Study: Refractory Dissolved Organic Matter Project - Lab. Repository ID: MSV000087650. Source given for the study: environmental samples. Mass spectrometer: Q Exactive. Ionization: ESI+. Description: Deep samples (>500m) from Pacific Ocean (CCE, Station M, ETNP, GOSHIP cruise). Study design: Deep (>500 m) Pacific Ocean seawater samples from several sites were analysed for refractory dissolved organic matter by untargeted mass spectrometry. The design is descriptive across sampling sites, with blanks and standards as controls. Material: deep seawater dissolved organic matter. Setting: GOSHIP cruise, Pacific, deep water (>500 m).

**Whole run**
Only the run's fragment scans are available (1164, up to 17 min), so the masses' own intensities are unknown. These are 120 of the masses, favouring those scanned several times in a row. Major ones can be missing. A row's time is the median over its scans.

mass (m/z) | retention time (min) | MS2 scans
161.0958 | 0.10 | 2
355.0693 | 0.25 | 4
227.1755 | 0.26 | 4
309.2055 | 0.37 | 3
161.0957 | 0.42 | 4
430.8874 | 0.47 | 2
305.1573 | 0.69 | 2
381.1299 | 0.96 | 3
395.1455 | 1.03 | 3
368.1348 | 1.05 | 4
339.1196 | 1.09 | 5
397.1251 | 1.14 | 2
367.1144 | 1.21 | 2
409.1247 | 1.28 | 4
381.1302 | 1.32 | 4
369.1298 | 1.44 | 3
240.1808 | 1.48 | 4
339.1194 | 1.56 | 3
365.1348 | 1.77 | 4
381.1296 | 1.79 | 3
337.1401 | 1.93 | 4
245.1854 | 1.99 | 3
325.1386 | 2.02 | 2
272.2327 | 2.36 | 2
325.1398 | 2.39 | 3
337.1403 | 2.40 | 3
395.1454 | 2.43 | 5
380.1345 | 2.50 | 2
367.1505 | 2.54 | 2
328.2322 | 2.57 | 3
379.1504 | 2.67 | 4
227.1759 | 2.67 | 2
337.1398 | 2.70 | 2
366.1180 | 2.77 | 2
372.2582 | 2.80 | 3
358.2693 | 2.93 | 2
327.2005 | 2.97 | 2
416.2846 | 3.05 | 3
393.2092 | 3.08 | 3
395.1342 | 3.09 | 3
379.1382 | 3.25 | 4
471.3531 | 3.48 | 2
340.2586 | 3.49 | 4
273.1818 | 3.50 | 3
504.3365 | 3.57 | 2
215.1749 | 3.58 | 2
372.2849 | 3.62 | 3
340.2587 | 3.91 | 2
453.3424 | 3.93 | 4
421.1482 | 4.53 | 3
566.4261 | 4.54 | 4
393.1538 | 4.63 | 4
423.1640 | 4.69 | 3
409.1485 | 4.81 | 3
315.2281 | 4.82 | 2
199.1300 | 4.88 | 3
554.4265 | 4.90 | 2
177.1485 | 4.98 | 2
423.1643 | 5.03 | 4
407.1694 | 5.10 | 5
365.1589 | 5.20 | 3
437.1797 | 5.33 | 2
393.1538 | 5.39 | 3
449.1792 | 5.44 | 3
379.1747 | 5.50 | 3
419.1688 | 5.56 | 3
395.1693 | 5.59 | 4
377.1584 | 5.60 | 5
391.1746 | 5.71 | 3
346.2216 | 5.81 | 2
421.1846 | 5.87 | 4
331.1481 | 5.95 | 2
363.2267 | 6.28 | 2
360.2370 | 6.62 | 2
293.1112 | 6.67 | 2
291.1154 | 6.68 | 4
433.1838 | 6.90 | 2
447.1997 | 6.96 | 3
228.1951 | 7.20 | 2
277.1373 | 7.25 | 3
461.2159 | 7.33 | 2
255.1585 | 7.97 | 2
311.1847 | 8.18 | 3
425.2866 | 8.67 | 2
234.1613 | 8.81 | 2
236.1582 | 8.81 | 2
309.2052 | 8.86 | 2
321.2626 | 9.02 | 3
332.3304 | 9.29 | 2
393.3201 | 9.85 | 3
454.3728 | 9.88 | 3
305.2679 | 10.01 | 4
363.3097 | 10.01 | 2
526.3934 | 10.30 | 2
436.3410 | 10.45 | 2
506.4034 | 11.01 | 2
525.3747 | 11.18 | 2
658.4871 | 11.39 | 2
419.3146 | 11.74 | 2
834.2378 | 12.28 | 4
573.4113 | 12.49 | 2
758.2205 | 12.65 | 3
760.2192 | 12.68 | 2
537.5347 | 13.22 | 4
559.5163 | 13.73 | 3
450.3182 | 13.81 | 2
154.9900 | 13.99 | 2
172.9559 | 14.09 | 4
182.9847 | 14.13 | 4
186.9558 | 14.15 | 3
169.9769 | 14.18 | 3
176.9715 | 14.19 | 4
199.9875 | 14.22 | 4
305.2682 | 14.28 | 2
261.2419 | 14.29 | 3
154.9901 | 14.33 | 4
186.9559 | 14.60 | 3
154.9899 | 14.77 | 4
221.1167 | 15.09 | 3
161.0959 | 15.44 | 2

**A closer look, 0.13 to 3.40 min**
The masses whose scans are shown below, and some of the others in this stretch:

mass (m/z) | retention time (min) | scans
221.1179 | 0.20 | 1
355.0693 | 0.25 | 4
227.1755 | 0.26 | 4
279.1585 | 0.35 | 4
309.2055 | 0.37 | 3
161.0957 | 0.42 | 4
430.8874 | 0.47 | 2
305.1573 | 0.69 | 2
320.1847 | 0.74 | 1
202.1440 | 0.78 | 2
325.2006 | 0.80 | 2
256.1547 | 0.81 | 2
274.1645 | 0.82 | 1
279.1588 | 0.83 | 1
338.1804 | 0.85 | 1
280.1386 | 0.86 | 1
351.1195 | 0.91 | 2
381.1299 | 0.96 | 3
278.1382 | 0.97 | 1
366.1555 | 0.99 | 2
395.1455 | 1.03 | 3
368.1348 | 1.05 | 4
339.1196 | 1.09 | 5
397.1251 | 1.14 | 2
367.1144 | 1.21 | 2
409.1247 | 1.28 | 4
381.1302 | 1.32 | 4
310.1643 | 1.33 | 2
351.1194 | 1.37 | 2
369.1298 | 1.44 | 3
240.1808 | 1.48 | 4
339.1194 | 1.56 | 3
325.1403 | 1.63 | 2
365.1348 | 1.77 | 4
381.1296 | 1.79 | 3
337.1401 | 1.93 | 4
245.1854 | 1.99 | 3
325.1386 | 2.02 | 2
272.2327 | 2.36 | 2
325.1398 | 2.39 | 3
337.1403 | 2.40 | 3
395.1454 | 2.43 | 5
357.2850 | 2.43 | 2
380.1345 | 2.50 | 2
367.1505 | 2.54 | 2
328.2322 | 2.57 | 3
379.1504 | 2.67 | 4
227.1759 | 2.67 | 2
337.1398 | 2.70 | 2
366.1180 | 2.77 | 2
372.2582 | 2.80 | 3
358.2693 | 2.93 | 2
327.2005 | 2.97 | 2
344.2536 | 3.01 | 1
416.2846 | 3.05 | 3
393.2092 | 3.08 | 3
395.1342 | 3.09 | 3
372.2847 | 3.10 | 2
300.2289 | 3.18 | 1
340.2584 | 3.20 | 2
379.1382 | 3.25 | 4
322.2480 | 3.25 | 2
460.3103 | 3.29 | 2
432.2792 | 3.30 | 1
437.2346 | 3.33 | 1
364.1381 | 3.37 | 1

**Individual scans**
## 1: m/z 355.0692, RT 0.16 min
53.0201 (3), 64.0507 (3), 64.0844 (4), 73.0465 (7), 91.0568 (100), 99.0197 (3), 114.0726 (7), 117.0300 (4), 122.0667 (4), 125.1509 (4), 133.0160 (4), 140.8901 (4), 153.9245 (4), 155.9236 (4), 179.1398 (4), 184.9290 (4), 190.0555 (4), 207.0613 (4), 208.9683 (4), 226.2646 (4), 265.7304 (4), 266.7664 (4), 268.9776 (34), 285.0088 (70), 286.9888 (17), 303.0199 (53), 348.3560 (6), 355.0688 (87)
Likely siloxane background ion. This scan alone may not settle the call. Confidence 0.93.

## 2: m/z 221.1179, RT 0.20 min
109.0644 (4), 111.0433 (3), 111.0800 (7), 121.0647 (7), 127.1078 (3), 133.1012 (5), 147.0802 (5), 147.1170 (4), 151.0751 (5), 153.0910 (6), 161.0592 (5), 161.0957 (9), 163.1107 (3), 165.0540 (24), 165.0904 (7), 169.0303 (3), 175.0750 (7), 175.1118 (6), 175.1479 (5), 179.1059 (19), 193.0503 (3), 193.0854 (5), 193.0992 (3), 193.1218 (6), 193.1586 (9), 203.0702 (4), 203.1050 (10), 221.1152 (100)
Neutral losses: C2H2O to 179.1059, C2H6O to 175.0750, C4H8 to 165.0540, C2H4O2 to 161.0957. Fragments with one fitting formula: 165.0904 C10H13O2+, 151.0751 C9H11O2+, 121.0647 C8H9O+, 111.0800 C7H11O+, 109.0644 C7H9O+.

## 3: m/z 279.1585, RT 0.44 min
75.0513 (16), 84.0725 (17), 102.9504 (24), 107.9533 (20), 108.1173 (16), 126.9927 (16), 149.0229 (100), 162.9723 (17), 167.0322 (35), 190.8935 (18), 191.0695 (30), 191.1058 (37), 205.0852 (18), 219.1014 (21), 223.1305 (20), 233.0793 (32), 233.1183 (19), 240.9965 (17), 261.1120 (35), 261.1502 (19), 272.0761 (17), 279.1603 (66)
C16H23O4+; most likely C16H22O4 as [M+H]+. No structure assigned.

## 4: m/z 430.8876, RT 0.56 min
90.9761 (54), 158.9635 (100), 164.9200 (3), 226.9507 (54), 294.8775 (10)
Likely salt cluster ion: C3H6O11S2F3Na4+. Confidence 0.92.

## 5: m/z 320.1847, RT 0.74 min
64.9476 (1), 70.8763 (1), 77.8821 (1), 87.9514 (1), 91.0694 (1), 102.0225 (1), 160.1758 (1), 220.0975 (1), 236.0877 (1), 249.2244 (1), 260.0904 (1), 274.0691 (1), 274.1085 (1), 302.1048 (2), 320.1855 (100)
Tentative composition C18H26NO4+. This scan alone may not settle the call.

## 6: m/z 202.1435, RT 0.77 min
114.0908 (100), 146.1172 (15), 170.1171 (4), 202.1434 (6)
C10H20NO3+; most likely C10H19NO3 as [M+H]+. No structure assigned. Confidence 0.84.
Candidates for C10H19NO3 [M+H]+, with the chance of each: methyl 6-(propanoylamino)hexanoate, CCC(=O)NCCCCCC(=O)OC, p=12%; none of these, p=88%

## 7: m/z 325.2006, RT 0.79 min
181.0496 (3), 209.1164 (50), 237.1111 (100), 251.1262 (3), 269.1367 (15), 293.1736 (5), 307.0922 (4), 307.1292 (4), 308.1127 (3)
Neutral losses: C4H8 to 269.1367. Peaks explained: 237.1111 C13H17O4+, 209.1164 C12H17O3+. C18H29O5+; most likely C18H28O5 as [M+H]+. No structure assigned. Confidence 0.81.

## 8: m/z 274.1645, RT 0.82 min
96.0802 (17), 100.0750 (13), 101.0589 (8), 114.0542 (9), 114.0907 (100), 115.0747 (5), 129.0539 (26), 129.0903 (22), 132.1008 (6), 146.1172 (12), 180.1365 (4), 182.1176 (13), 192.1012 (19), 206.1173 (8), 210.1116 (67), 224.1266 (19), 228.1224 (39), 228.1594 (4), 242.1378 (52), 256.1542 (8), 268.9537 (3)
Neutral losses: CH4O to 242.1378, C2H6O to 228.1224. C13H24NO5+; most likely C13H23NO5 as [M+H]+. No structure assigned. Confidence 0.95. Class: Fatty Acyls.
Candidates for C13H23NO5 [M+H]+, with the chance of each: COC(=O)CCCCCNC(=O)CCCC(=O)OC (in silico), p=11%; 6-[(6-methoxy-6-oxohexyl)amino]-6-oxohexanoic acid, COC(=O)CCCCCNC(=O)CCCCC(=O)O, p=4%; none of these, p=85%

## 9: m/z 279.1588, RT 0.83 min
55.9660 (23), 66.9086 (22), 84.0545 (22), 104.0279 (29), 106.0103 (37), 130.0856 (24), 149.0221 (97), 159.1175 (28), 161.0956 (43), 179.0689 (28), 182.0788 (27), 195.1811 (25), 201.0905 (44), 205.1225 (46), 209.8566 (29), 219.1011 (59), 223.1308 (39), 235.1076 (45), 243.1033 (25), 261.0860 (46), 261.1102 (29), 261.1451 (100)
Tentative composition C16H23O4+.

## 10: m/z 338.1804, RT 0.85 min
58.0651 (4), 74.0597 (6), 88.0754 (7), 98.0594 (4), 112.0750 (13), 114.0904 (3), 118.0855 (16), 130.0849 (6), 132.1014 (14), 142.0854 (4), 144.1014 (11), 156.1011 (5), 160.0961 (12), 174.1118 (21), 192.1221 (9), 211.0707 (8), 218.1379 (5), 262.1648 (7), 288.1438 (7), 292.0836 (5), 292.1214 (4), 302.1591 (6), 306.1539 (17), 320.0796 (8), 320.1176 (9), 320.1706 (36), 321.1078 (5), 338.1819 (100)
Neutral losses: CH4O to 306.1539, 2 H2O to 302.1591, C6H10O4 to 192.1221. Fragments with one fitting formula: 174.1118 C8H16NO3+, 160.0961 C7H14NO3+, 132.1014 C6H14NO2+, 118.0855 C5H12NO2+, 112.0750 C6H10NO+.

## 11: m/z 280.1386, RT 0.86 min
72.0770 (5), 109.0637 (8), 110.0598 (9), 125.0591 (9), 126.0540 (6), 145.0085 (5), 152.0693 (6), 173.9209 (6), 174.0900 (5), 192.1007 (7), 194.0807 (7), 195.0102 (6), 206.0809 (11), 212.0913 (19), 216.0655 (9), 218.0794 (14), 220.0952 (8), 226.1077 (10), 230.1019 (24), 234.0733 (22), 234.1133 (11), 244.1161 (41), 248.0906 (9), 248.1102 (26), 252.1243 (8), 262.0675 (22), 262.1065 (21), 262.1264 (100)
Neutral losses: H2O to 262.1264, 2 H2O to 244.1161, 3 H2O to 226.1077. Tentative composition C11H22NO7+. Confidence 0.58.

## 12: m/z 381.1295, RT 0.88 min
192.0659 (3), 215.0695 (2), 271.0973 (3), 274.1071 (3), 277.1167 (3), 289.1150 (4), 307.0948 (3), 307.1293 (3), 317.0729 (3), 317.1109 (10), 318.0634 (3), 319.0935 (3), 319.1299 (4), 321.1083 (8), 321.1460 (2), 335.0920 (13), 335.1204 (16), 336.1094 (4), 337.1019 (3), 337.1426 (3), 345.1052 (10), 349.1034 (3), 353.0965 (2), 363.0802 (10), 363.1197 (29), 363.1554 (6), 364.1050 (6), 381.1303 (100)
Neutral losses: C2H4O2 to 321.1083. C20H22NaO6+; most likely C20H22O6 as [M+Na]+. No structure assigned.

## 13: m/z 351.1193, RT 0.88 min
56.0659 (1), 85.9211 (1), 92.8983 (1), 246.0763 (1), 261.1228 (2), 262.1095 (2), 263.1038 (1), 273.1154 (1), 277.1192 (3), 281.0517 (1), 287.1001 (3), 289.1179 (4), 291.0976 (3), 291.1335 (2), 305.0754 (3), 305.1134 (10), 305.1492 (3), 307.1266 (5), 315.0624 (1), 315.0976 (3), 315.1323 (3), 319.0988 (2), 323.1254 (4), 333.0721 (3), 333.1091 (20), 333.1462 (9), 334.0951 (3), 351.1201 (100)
Neutral losses: H2O to 333.1091, 2 H2O to 315.0976, CH2O2 to 305.1134, C2H4O2 to 291.0976.

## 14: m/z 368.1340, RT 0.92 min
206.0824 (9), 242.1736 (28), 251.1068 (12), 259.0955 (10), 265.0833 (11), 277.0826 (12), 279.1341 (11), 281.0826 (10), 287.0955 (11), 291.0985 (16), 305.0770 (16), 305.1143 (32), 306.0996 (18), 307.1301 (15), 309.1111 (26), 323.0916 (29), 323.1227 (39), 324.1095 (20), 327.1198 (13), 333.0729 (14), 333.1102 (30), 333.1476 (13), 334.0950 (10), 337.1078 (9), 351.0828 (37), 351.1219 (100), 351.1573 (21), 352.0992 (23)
Likely metal adduct ion. This scan alone may not settle the call. Confidence 0.69.

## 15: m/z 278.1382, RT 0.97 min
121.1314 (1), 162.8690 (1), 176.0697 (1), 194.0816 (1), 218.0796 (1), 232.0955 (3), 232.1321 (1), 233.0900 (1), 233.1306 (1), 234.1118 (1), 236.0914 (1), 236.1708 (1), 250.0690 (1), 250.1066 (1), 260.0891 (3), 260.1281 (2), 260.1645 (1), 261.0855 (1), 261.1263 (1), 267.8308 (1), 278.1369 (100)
Neutral losses: H2O to 260.1281, C3H6 to 236.0914, CH2O2 to 232.1321, C2H6O to 232.0955. Tentative composition C15H20NO4+.

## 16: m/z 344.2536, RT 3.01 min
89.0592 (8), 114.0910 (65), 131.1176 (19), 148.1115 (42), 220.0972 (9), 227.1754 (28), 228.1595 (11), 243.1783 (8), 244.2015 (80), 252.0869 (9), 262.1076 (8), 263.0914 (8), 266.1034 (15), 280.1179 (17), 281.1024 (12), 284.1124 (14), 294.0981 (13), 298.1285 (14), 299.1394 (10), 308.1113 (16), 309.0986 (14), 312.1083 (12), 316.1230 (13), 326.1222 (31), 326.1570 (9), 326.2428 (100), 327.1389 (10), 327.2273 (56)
Neutral losses: NH3 to 327.2273, H2O to 326.2428. C17H34N3O4+; most likely C17H33N3O4 as [M+H]+. No structure assigned. Confidence 0.81.

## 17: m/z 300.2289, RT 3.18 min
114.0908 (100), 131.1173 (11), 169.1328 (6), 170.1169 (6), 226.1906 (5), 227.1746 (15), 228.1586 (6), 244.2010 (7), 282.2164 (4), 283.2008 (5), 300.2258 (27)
Fragments with one fitting formula: 170.1169 C9H16NO2+, 169.1328 C9H17N2O+, 131.1173 C6H15N2O+, 114.0908 C6H12NO+.

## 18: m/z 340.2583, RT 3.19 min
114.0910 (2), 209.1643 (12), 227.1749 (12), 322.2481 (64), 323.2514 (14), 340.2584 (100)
Neutral losses: H2O to 322.2481. [M+H]+ of C18H33N3O3, probably O=C1CCCCCNC(=O)CCCCCNC(=O)CCCCCN1. Confidence 0.75. Class: Lactams.
Candidates for C18H33N3O3 [M+H]+, with the chance of each: O=C1CCCCCNC(=O)CCCCCNC(=O)CCCCCN1, p=75%; none of these, p=25%

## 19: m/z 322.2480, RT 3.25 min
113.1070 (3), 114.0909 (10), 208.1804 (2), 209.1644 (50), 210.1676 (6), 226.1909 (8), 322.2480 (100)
Comes out with scan 18, and together they fit one molecule, C18H33N3O3, as [M+H]+ there and [M+H-H2O]+ here. The ion is then C18H32N3O2+.

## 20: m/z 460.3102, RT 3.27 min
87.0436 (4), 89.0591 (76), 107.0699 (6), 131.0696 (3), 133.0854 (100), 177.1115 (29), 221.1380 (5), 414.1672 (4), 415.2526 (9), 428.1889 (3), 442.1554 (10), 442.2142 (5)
Tentatively PEG-10EO, CCOCCOCCOCCOCCOCCOCCOCCOCCOCCO (C20H42O10, [M+NH4]+). Confidence 0.52. Class: Organooxygen compounds.
Candidates for C20H42O10 [M+NH4]+, with the chance of each: PEG-10EO, CCOCCOCCOCCOCCOCCOCCOCCOCCOCCO, p=52%; none of these, p=48%

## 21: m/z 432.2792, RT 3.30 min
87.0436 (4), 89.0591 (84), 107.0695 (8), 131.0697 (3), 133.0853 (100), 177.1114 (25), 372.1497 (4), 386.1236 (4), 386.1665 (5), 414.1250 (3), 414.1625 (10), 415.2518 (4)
[M+NH4]+ of C18H38O10, probably Nonaethylene glycol, OCCOCCOCCOCCOCCOCCOCCOCCOCCO. Confidence 0.85. Class: Organooxygen compounds.
Candidates for C18H38O10 [M+NH4]+, with the chance of each: Nonaethylene glycol, OCCOCCOCCOCCOCCOCCOCCOCCOCCO, p=85%; none of these, p=15%

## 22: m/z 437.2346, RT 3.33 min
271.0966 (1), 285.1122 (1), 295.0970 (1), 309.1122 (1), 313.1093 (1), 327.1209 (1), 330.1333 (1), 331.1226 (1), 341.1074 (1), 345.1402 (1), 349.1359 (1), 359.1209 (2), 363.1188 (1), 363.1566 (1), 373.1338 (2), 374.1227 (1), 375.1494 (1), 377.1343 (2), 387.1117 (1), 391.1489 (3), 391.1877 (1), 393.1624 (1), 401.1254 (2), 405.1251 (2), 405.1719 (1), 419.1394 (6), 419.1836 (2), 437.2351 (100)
Elutes with scan 21, and the two masses fit one molecule, C18H38O10, as [M+NH4]+ there and [M+Na]+ here. So this ion is probably C18H38NaO10+.

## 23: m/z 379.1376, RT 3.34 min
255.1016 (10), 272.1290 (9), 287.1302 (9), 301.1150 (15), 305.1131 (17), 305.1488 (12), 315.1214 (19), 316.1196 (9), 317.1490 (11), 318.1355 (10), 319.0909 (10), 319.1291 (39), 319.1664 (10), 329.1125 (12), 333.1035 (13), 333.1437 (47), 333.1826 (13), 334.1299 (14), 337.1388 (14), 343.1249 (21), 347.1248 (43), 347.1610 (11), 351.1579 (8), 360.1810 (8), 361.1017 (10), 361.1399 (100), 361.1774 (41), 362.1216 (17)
Neutral losses: CH2O2 + H2O to 315.1214. Tentative composition C19H23O8+. This spectrum alone may not be enough to confirm it.

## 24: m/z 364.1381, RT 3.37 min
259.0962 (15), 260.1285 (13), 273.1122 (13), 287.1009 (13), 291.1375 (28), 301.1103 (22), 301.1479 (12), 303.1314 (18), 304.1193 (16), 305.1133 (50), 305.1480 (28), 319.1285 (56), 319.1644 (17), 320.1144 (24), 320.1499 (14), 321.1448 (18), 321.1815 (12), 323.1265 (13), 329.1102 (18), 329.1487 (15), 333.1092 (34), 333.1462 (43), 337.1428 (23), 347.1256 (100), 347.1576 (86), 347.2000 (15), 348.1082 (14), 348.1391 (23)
Ion formula C18H22NO7+; adduct and structure open. This scan alone may not settle the call.

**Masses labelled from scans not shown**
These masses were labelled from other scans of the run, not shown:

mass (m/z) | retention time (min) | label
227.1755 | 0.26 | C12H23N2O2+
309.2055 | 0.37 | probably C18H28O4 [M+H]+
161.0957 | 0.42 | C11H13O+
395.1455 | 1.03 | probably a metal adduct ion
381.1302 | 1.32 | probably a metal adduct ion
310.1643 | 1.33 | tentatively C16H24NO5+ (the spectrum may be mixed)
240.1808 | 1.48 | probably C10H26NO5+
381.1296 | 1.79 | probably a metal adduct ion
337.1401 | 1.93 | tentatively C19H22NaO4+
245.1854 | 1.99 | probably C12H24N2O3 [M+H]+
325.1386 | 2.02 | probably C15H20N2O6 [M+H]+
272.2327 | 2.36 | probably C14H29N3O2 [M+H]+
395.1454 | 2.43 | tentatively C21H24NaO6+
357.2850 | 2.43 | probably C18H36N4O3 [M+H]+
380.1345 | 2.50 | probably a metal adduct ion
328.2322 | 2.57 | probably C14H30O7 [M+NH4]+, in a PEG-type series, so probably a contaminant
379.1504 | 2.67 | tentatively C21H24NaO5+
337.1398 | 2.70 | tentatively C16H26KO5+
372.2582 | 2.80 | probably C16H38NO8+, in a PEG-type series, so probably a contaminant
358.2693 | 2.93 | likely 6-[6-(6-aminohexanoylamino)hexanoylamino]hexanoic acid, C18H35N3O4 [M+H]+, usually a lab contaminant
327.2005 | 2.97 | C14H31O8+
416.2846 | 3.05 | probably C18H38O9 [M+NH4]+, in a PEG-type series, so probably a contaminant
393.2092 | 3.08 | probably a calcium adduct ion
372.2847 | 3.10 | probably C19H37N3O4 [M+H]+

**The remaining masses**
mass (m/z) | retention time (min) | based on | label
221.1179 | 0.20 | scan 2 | not assigned
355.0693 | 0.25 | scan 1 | probably a siloxane background ion
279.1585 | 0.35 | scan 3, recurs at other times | probably C16H22O4 [M+H]+ (perhaps background, or a peak's tail)
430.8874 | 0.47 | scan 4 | probably a salt cluster ion
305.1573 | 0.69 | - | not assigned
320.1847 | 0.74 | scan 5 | tentatively C18H26NO4+
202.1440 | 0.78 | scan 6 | probably C10H19NO3 [M+H]+
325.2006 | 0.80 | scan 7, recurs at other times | probably C18H28O5 [M+H]+ (perhaps background, or a peak's tail)
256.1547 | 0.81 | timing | probably [M+H-H2O]+ of the molecule that gives 274.1645 (C13H23NO5)
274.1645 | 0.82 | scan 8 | probably C13H23NO5 [M+H]+
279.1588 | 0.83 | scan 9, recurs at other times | tentatively C16H23O4+ (perhaps background, or a peak's tail)
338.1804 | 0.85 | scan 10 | not assigned
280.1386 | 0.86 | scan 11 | tentatively C11H22NO7+
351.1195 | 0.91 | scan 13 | not assigned
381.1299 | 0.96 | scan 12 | probably C20H22O6 [M+Na]+
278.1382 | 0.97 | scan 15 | tentatively C15H20NO4+
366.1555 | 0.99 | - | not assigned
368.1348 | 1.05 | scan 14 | probably a metal adduct ion
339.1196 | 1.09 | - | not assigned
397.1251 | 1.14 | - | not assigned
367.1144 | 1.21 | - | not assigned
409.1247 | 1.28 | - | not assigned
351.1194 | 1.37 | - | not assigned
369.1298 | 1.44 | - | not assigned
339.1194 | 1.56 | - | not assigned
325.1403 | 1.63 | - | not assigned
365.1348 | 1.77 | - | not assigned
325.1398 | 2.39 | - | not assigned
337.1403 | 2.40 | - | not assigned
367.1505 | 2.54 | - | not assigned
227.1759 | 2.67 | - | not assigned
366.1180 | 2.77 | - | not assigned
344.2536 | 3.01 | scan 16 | probably C17H33N3O4 [M+H]+
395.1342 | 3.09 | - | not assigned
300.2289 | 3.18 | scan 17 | not assigned
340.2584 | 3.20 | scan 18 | likely O=C1CCCCCNC(=O)CCCCCNC(=O)CCCCCN1, C18H33N3O3 [M+H]+, usually a lab contaminant
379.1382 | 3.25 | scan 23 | tentatively C19H23O8+
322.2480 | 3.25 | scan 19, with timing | probably [M+H-H2O]+ of the molecule that gives 340.2584 (likely O=C1CCCCCNC(=O)CCCCCNC(=O)CCCCCN1), usually a lab contaminant
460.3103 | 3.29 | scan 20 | tentatively PEG-10EO, C20H42O10 [M+NH4]+, usually a lab contaminant
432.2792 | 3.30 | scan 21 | likely Nonaethylene glycol, C18H38O10 [M+NH4]+, usually a lab contaminant
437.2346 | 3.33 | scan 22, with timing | probably [M+Na]+ of the molecule that gives 432.2792 (likely Nonaethylene glycol), usually a lab contaminant
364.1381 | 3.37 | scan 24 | probably C18H22NO7+

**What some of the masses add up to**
- At 0.82 min, 2 masses probably come from one molecule, C13H23NO5: 274.1645 [M+H]+ and 256.1547 [M+H-H2O]+.
- At 3.20 min, 2 masses probably come from one molecule, likely O=C1CCCCCNC(=O)CCCCCNC(=O)CCCCCN1 (C18H33N3O3), usually a lab contaminant: 340.2584 [M+H]+ and 322.2480 [M+H-H2O]+.
- At 3.30 min, 2 masses probably come from one molecule, likely Nonaethylene glycol (C18H38O10), usually a lab contaminant: 432.2792 [M+NH4]+ and 437.2346 [M+Na]+.